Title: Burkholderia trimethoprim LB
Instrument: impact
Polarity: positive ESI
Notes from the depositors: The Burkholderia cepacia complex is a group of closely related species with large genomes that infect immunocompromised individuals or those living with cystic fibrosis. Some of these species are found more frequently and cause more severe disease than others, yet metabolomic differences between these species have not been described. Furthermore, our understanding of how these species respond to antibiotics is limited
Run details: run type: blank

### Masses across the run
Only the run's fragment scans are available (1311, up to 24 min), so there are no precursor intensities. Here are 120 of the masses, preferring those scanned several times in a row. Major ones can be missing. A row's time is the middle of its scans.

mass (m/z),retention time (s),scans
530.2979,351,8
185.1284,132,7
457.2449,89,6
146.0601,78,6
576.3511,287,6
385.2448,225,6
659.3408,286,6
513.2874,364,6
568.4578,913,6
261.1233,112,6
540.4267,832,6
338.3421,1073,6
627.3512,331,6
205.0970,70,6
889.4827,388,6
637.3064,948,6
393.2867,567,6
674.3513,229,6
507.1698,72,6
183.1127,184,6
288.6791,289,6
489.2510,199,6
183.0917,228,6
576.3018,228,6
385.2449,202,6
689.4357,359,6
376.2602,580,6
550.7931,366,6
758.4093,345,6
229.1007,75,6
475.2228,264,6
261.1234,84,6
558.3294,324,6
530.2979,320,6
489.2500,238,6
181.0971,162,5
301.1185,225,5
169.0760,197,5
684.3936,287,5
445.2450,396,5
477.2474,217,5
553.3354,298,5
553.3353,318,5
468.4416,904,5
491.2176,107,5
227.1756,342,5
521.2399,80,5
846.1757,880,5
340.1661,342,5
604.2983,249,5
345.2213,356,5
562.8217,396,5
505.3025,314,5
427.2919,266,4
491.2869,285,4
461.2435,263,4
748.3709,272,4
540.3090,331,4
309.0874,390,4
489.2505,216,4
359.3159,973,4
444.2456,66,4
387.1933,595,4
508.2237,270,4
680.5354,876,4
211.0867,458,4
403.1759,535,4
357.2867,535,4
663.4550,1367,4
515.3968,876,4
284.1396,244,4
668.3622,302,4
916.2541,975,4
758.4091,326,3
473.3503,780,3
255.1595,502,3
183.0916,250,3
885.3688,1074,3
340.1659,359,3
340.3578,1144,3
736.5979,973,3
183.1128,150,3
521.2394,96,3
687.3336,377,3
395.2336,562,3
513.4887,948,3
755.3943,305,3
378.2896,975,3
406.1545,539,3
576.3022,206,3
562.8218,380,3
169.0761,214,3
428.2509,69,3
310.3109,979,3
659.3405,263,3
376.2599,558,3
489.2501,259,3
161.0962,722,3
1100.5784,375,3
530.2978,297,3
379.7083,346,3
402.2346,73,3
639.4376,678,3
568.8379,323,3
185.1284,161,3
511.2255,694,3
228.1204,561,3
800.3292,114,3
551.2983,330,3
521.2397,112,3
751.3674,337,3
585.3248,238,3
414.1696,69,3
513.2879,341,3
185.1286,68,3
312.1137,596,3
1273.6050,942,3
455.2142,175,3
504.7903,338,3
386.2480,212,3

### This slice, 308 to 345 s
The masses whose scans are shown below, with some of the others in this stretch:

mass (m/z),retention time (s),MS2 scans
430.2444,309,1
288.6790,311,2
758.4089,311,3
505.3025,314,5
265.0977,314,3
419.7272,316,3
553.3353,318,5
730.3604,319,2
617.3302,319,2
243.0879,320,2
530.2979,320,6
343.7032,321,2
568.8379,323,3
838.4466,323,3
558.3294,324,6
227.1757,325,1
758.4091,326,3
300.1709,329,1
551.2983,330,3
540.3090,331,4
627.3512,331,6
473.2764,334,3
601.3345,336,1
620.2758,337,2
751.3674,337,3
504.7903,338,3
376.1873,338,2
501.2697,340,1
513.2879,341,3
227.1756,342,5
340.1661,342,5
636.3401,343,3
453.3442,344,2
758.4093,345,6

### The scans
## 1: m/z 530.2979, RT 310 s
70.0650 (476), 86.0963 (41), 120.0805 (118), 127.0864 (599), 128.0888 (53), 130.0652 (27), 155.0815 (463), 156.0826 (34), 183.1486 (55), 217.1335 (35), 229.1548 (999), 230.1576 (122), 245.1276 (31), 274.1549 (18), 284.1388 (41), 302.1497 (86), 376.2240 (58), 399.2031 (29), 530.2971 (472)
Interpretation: C27H40N5O6+; most likely C27H39N5O6 as [M+H]+. No structure assigned. Class: Polypeptides.
Possible structures for C27H39N5O6 [M+H]+ (probability):
CCC(C)C(NC(=O)C1CCCN1C(=O)C(Cc1ccccc1)NC(=O)C1CCCN1C(=O)CN)C(=O)O (0.49)
CC(C)CC(NC(=O)C1CCCN1C(=O)C(Cc1ccccc1)NC(=O)C1CCCN1C(=O)CN)C(=O)O (0.21)
other (0.30)
Peak assignments:
70.0650: C4H8N+
86.0963: C5H12N+
120.0805: C8H10N+
127.0864: C6H11N2O+
155.0815: C7H11N2O2+
183.1486: C10H19N2O+
229.1548: C11H21N2O3+
284.1388: C16H18N3O2+
302.1497: C16H20N3O3+
530.2971: precursor

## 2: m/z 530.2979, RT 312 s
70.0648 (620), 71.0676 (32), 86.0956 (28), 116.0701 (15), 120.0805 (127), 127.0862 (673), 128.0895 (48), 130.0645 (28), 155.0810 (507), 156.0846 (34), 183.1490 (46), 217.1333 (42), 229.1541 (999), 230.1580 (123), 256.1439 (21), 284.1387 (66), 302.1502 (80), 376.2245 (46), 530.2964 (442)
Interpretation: C27H40N5O6+; most likely C27H39N5O6 as [M+H]+. No structure assigned.
Possible structures for C27H39N5O6 [M+H]+ (probability):
CCC(C)C(NC(=O)C1CCCN1C(=O)C(Cc1ccccc1)NC(=O)C1CCCN1C(=O)CN)C(=O)O (0.49)
CC(C)CC(NC(=O)C1CCCN1C(=O)C(Cc1ccccc1)NC(=O)C1CCCN1C(=O)CN)C(=O)O (0.21)
other (0.30)
Peak assignments:
70.0648: C4H8N+
120.0805: C8H10N+
127.0862: C6H11N2O+
155.0810: C7H11N2O2+
183.1490: C10H19N2O+
217.1333: C13H17N2O+
229.1541: C11H21N2O3+
284.1387: C16H18N3O2+
302.1502: C16H20N3O3+
530.2964: precursor

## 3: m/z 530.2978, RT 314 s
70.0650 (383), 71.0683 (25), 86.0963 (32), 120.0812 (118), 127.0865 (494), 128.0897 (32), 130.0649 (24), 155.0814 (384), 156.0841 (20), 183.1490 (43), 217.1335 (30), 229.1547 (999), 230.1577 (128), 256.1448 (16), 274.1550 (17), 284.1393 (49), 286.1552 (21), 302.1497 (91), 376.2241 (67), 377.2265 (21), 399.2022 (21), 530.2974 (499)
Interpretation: C27H40N5O6+; most likely C27H39N5O6 as [M+H]+. No structure assigned. Class: Polypeptides.
Possible structures for C27H39N5O6 [M+H]+ (probability):
CCC(C)C(NC(=O)C1CCCN1C(=O)C(Cc1ccccc1)NC(=O)C1CCCN1C(=O)CN)C(=O)O (0.49)
CC(C)CC(NC(=O)C1CCCN1C(=O)C(Cc1ccccc1)NC(=O)C1CCCN1C(=O)CN)C(=O)O (0.21)
other (0.30)
Peak assignments:
70.0650: C4H8N+
120.0812: C8H10N+
127.0865: C6H11N2O+
155.0814: C7H11N2O2+
183.1490: C10H19N2O+
229.1547: C11H21N2O3+
284.1393: C16H18N3O2+
302.1497: C16H20N3O3+
530.2974: precursor

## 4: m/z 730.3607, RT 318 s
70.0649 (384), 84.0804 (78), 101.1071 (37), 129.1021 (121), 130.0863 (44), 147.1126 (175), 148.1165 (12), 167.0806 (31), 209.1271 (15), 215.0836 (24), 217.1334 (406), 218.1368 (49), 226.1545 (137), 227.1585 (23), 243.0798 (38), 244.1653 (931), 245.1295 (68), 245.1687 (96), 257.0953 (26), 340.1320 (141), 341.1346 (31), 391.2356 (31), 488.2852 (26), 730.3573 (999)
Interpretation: C35H52N7O8S+; most likely C35H51N7O8S as [M+H]+. No structure assigned. Class: Carboxylic acids and derivatives.
Peak assignments:
70.0649: C4H8N+
84.0804: C5H10N+
101.1071: C5H13N2+
129.1021: C6H13N2O+
130.0863: C6H12NO2+
147.1126: C6H15N2O2+
217.1334: C13H17N2O+
226.1545: C11H20N3O2+
244.1653: C11H22N3O3+
730.3573: precursor

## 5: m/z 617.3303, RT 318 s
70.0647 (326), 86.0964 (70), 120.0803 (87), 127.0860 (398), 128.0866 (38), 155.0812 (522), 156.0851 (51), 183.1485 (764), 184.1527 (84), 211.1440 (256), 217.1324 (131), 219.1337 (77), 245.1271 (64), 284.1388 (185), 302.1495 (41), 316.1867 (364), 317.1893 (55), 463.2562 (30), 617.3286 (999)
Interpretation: C30H45N6O8+; most likely C30H44N6O8 as [M+H]+. No structure assigned. Class: Polypeptides.
Possible structures for C30H44N6O8 [M+H]+ (probability):
CC(C)CC(NC(=O)C1CCCN1C(=O)C(Cc1ccccc1)NC(=O)C1CCCN1C(=O)CN)C(=O)NC(CO)C(=O)O (in silico) (0.08)
CCC(C)C(NC(=O)C1CCCN1C(=O)C(Cc1ccccc1)NC(=O)C1CCCN1C(=O)CN)C(=O)NC(CO)C(=O)O (in silico) (0.08)
other (0.84)
Peak assignments:
70.0647: C4H8N+
86.0964: C5H12N+
120.0803: C8H10N+
127.0860: C6H11N2O+
155.0812: C7H11N2O2+
183.1485: C10H19N2O+
211.1440: C11H19N2O2+
217.1324: C13H17N2O+
219.1337: C9H19N2O4+
284.1388: C16H18N3O2+
302.1495: C16H20N3O3+
316.1867: C14H26N3O5+
617.3286: precursor

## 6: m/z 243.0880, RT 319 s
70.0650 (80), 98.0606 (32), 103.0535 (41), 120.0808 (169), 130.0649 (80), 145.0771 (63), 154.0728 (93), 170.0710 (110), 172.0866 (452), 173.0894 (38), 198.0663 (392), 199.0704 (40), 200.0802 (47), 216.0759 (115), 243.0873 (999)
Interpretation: Formula C12H10N4O2, ion [M+H]+. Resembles lumichrome (Cc1cc2nc3nc(O)nc(O)c3nc2cc1C) but not peak for peak; possibly an isomer.
Peak assignments:
103.0535: C8H7+ (C4H4N4O2 lost)
130.0649: C9H8N+ (C3H3N3O2 lost)
170.0710: C10H8N3+ (C2H3NO2 lost)
172.0866: C10H10N3+ (C2HNO2 lost)
198.0663: C11H8N3O+ (CH3NO lost)
216.0759: C11H10N3O2+ (HCN lost)
243.0873: precursor

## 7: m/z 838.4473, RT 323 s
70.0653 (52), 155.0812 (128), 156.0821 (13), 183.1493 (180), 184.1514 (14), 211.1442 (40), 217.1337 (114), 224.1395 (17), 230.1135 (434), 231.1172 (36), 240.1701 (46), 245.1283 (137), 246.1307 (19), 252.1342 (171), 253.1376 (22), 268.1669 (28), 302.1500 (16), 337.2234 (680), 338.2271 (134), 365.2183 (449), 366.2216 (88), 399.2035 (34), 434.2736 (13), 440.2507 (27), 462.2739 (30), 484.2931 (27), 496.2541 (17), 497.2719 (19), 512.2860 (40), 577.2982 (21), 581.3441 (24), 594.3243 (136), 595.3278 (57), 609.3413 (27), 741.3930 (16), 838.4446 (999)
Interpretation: C41H60N9O10+; most likely C41H59N9O10 as [M+H]+. No structure assigned. Class: Peptidomimetics.
Possible structures for C41H59N9O10 [M+H]+ (probability):
CCC(C)C(NC(=O)C1CCCN1C(=O)CNC(=O)C1CCCN1C(=O)C(Cc1ccccc1)NC(=O)C1CCCN1)C(=O)N1CCCC1C(=O)NC(CC(N)=O)C(=O)O (0.43)
CC(C)CC(NC(=O)C1CCCN1C(=O)CNC(=O)C1CCCN1C(=O)C(Cc1ccccc1)NC(=O)C1CCCN1)C(=O)N1CCCC1C(=O)NC(CC(N)=O)C(=O)O (in silico) (0.03)
other (0.54)
Peak assignments:
70.0653: C4H8N+
155.0812: C7H11N2O2+
183.1493: C10H19N2O+
211.1442: C11H19N2O2+
217.1337: C13H17N2O+
230.1135: C9H16N3O4+
240.1701: C12H22N3O2+
245.1283: C14H17N2O2+
252.1342: C12H18N3O3+
337.2234: C17H29N4O3+
838.4446: precursor

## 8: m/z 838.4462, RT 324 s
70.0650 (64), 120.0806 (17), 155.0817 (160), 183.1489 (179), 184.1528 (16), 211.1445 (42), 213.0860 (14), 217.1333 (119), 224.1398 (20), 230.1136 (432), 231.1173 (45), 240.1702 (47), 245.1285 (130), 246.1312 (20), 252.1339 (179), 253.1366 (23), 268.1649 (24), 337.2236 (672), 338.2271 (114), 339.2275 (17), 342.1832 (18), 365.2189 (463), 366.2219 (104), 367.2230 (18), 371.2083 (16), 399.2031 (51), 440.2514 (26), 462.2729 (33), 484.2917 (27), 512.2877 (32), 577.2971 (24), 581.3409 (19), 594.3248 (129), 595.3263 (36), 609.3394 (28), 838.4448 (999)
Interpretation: C41H60N9O10+; most likely C41H59N9O10 as [M+H]+. No structure assigned. Class: Peptidomimetics.
Possible structures for C41H59N9O10 [M+H]+ (probability):
CCC(C)C(NC(=O)C1CCCN1C(=O)CNC(=O)C1CCCN1C(=O)C(Cc1ccccc1)NC(=O)C1CCCN1)C(=O)N1CCCC1C(=O)NC(CC(N)=O)C(=O)O (0.43)
CC(C)CC(NC(=O)C1CCCN1C(=O)CNC(=O)C1CCCN1C(=O)C(Cc1ccccc1)NC(=O)C1CCCN1)C(=O)N1CCCC1C(=O)NC(CC(N)=O)C(=O)O (in silico) (0.03)
other (0.54)
Peak assignments:
70.0650: C4H8N+
155.0817: C7H11N2O2+
183.1489: C10H19N2O+
211.1445: C11H19N2O2+
217.1333: C13H17N2O+
240.1702: C12H22N3O2+
245.1285: C14H17N2O2+
252.1339: C12H18N3O3+
337.2236: C17H29N4O3+
838.4448: precursor

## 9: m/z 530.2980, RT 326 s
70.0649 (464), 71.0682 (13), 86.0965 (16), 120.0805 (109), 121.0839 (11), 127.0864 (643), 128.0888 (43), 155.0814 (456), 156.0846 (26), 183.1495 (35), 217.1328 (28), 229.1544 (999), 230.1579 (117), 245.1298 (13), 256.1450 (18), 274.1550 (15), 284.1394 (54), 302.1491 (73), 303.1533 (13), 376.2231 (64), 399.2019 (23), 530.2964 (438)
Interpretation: C27H40N5O6+; most likely C27H39N5O6 as [M+H]+. No structure assigned. Class: Polypeptides.
Possible structures for C27H39N5O6 [M+H]+ (probability):
CCC(C)C(NC(=O)C1CCCN1C(=O)C(Cc1ccccc1)NC(=O)C1CCCN1C(=O)CN)C(=O)O (0.49)
CC(C)CC(NC(=O)C1CCCN1C(=O)C(Cc1ccccc1)NC(=O)C1CCCN1C(=O)CN)C(=O)O (0.21)
other (0.30)
Peak assignments:
70.0649: C4H8N+
120.0805: C8H10N+
127.0864: C6H11N2O+
155.0814: C7H11N2O2+
229.1544: C11H21N2O3+
284.1394: C16H18N3O2+
302.1491: C16H20N3O3+
376.2231: C20H30N3O4+ (C7H10N2O2 lost)
530.2964: precursor

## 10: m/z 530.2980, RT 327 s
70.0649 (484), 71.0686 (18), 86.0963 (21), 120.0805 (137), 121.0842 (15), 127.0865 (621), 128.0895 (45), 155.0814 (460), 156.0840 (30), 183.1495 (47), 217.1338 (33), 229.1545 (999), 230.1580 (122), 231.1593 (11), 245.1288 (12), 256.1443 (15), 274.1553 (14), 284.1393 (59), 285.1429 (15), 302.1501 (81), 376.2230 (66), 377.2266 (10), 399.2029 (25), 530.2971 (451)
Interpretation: C27H40N5O6+; most likely C27H39N5O6 as [M+H]+. No structure assigned. Class: Polypeptides.
Possible structures for C27H39N5O6 [M+H]+ (probability):
CCC(C)C(NC(=O)C1CCCN1C(=O)C(Cc1ccccc1)NC(=O)C1CCCN1C(=O)CN)C(=O)O (0.49)
CC(C)CC(NC(=O)C1CCCN1C(=O)C(Cc1ccccc1)NC(=O)C1CCCN1C(=O)CN)C(=O)O (0.21)
other (0.30)
Peak assignments:
70.0649: C4H8N+
120.0805: C8H10N+
127.0865: C6H11N2O+
155.0814: C7H11N2O2+
183.1495: C10H19N2O+
229.1545: C11H21N2O3+
284.1393: C16H18N3O2+
302.1501: C16H20N3O3+
376.2230: C20H30N3O4+ (C7H10N2O2 lost)
530.2971: precursor

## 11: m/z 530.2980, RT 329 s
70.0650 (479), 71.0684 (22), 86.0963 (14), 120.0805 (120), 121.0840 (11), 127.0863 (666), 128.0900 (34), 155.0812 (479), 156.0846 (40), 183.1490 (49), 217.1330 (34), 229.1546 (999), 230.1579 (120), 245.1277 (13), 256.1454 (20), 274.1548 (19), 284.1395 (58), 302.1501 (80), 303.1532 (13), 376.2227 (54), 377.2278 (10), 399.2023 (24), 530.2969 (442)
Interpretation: C27H40N5O6+; most likely C27H39N5O6 as [M+H]+. No structure assigned. Class: Polypeptides.
Possible structures for C27H39N5O6 [M+H]+ (probability):
CCC(C)C(NC(=O)C1CCCN1C(=O)C(Cc1ccccc1)NC(=O)C1CCCN1C(=O)CN)C(=O)O (0.49)
CC(C)CC(NC(=O)C1CCCN1C(=O)C(Cc1ccccc1)NC(=O)C1CCCN1C(=O)CN)C(=O)O (0.21)
other (0.30)
Peak assignments:
70.0650: C4H8N+
120.0805: C8H10N+
127.0863: C6H11N2O+
155.0812: C7H11N2O2+
183.1490: C10H19N2O+
229.1546: C11H21N2O3+
284.1395: C16H18N3O2+
302.1501: C16H20N3O3+
376.2227: C20H30N3O4+ (C7H10N2O2 lost)
530.2969: precursor

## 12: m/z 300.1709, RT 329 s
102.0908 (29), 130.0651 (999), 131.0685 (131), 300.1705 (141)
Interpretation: C17H22N3O2+; most likely C17H21N3O2 as [M+H]+. No structure assigned.
Peak assignments:
130.0651: C9H8N+ (C8H14N2O2 lost)
300.1705: precursor

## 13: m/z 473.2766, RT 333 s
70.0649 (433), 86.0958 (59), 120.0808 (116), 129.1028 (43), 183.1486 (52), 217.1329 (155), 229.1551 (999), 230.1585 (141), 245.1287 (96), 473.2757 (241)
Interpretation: The ion is C25H37N4O5+. Class: Polypeptides.
Peak assignments:
70.0649: C4H8N+
86.0958: C5H12N+
120.0808: C8H10N+
129.1028: C6H13N2O+
183.1486: C10H19N2O+
217.1329: C13H17N2O+
229.1551: C11H21N2O3+
245.1287: C14H17N2O2+
473.2757: precursor

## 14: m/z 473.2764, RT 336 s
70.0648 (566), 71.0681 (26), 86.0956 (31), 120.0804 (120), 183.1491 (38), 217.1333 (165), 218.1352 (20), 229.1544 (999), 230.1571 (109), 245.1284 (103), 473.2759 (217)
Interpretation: The ion is C25H37N4O5+.
Peak assignments:
70.0648: C4H8N+
120.0804: C8H10N+
217.1333: C13H17N2O+
229.1544: C11H21N2O3+
245.1284: C14H17N2O2+
473.2759: precursor

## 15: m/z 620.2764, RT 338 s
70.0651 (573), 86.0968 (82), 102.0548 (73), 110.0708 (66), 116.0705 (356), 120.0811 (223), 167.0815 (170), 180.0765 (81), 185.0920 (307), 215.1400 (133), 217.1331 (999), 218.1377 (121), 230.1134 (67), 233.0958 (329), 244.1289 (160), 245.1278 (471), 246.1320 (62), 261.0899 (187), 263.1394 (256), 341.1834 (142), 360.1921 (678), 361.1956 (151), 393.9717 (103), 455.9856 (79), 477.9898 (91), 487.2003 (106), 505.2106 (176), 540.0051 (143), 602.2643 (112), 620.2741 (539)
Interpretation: C29H42N5O8S+; most likely C29H41N5O8S as [M+H]+. No structure assigned. Class: Polypeptides.
Possible structures for C29H41N5O8S [M+H]+ (probability):
CSCCC(NC(=O)C(N)CCC(=O)O)C(=O)N1CCCC1C(=O)NC(Cc1ccccc1)C(=O)N1CCCC1C(=O)O (in silico) (0.22)
other (0.78)
Peak assignments:
70.0651: C4H8N+
86.0968: C5H12N+
102.0548: C4H8NO2+
110.0708: C5H8N3+
116.0705: C5H10NO2+
120.0811: C8H10N+
167.0815: C8H11N2O2+
180.0765: C8H10N3O2+
185.0920: C8H13N2O3+
217.1331: C13H17N2O+
230.1134: C9H16N3O4+
244.1289: C10H18N3O4+
245.1278: C14H17N2O2+
263.1394: C14H19N2O3+
487.2003: C24H31N4O5S+ (C5H11NO3 lost)
505.2106: C24H33N4O6S+ (C5H9NO2 lost)
602.2643: C29H40N5O7S+ (H2O lost)
620.2741: precursor

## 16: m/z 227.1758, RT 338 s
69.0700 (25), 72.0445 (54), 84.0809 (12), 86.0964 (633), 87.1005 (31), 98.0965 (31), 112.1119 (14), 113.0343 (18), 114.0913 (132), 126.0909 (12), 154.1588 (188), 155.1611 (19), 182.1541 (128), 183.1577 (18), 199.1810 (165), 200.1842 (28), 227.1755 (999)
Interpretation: The ion is C12H23N2O2+. Class: Carboxylic acids and derivatives.
Peak assignments:
72.0445: C3H6NO+ (C9H17NO lost)
86.0964: C5H12N+ (C7H11NO2 lost)
98.0965: C6H12N+ (C6H11NO2 lost)
114.0913: C6H12NO+ (C6H11NO lost)
154.1588: C10H20N+ (C2H3NO2 lost)
182.1541: C11H20NO+ (CH3NO lost)
199.1810: C11H23N2O+ (CO lost)
227.1755: precursor

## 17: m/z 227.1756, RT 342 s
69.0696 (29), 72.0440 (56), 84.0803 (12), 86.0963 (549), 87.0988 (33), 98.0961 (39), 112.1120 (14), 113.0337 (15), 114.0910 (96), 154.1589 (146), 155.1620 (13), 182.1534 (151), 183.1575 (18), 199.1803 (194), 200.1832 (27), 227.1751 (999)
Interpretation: The ion is C12H23N2O2+. Class: Carboxylic acids and derivatives.
Peak assignments:
69.0696: C5H9+ (C7H14N2O2 lost)
72.0440: C3H6NO+ (C9H17NO lost)
86.0963: C5H12N+ (C7H11NO2 lost)
98.0961: C6H12N+ (C6H11NO2 lost)
114.0910: C6H12NO+ (C6H11NO lost)
154.1589: C10H20N+ (C2H3NO2 lost)
182.1534: C11H20NO+ (CH3NO lost)
199.1803: C11H23N2O+ (CO lost)
227.1751: precursor

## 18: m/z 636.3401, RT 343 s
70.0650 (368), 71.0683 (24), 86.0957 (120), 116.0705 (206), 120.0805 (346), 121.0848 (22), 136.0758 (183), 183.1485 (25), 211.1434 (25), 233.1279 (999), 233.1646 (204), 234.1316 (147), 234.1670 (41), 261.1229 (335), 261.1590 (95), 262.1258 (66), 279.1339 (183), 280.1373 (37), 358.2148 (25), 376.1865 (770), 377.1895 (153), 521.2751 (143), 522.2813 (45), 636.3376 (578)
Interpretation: C34H46N5O7+; most likely C34H45N5O7 as [M+H]+. No structure assigned.
Possible structures for C34H45N5O7 [M+H]+ (probability):
CCC(C)C(NC(=O)C(N)Cc1ccccc1)C(=O)N1CCCC1C(=O)NC(Cc1ccc(O)cc1)C(=O)N1CCCC1C(=O)O (in silico) (0.07)
CC(C)CC(NC(=O)C(N)Cc1ccccc1)C(=O)N1CCCC1C(=O)NC(Cc1ccc(O)cc1)C(=O)N1CCCC1C(=O)O (in silico) (0.03)
other (0.90)
Peak assignments:
70.0650: C4H8N+
86.0957: C5H12N+
116.0705: C5H10NO2+
120.0805: C8H10N+
136.0758: C8H10NO+
233.1279: C13H17N2O2+
233.1646: C14H21N2O+
261.1229: C14H17N2O3+
261.1590: C15H21N2O2+
279.1339: C14H19N2O4+
376.1865: C19H26N3O5+
521.2751: C29H37N4O5+ (C5H9NO2 lost)
636.3376: precursor

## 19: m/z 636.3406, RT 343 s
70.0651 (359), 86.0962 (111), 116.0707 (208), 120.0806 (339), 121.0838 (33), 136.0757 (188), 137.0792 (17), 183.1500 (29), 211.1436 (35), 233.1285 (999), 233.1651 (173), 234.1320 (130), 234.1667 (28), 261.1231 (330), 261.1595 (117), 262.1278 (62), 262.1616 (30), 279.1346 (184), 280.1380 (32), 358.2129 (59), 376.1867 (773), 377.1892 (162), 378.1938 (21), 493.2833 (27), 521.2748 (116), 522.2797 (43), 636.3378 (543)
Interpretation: C34H46N5O7+; most likely C34H45N5O7 as [M+H]+. No structure assigned.
Possible structures for C34H45N5O7 [M+H]+ (probability):
CCC(C)C(NC(=O)C(N)Cc1ccccc1)C(=O)N1CCCC1C(=O)NC(Cc1ccc(O)cc1)C(=O)N1CCCC1C(=O)O (in silico) (0.07)
CC(C)CC(NC(=O)C(N)Cc1ccccc1)C(=O)N1CCCC1C(=O)NC(Cc1ccc(O)cc1)C(=O)N1CCCC1C(=O)O (in silico) (0.03)
other (0.90)
Peak assignments:
70.0651: C4H8N+
86.0962: C5H12N+
116.0707: C5H10NO2+
120.0806: C8H10N+
136.0757: C8H10NO+
233.1285: C13H17N2O2+
233.1651: C14H21N2O+
261.1231: C14H17N2O3+
261.1595: C15H21N2O2+
279.1346: C14H19N2O4+
358.2129: C20H28N3O3+
376.1867: C19H26N3O5+
521.2748: C29H37N4O5+ (C5H9NO2 lost)
636.3378: precursor

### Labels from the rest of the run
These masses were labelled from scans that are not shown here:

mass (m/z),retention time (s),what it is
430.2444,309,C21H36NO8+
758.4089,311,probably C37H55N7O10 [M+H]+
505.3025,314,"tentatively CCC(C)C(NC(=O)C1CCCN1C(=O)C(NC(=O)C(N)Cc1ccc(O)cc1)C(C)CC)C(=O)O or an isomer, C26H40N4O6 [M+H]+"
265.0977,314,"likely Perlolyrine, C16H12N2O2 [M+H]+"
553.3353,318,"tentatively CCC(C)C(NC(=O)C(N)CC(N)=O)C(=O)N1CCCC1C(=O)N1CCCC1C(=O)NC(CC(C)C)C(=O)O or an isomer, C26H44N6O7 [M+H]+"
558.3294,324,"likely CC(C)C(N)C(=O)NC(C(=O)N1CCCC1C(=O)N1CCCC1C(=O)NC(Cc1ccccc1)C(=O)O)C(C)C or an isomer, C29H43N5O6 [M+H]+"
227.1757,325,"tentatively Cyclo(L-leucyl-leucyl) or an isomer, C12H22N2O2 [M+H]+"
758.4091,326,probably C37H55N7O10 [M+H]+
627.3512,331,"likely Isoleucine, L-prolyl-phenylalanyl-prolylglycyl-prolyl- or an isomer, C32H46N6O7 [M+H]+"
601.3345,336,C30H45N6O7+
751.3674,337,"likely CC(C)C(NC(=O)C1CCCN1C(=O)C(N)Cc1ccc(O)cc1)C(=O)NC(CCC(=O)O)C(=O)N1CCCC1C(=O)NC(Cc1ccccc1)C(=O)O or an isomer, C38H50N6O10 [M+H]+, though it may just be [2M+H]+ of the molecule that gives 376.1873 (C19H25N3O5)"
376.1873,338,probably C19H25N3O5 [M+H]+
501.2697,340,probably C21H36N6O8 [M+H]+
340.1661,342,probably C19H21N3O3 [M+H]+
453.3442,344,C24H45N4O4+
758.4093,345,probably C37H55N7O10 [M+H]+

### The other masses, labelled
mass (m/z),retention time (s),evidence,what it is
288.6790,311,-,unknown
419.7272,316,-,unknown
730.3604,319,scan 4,probably C35H51N7O8S [M+H]+
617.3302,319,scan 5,probably C30H44N6O8 [M+H]+
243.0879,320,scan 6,"tentatively lumichrome or an isomer, C12H10N4O2 [M+H]+"
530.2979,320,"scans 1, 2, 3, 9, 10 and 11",probably C27H39N5O6 [M+H]+
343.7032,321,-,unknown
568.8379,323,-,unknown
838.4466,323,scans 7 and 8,probably C41H59N9O10 [M+H]+
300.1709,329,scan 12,probably C17H21N3O2 [M+H]+
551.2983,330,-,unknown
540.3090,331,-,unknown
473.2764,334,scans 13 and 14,C25H37N4O5+
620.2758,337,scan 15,probably C29H41N5O8S [M+H]+
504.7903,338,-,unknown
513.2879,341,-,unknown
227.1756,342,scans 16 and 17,C12H23N2O2+
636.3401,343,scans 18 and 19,probably C34H45N5O7 [M+H]+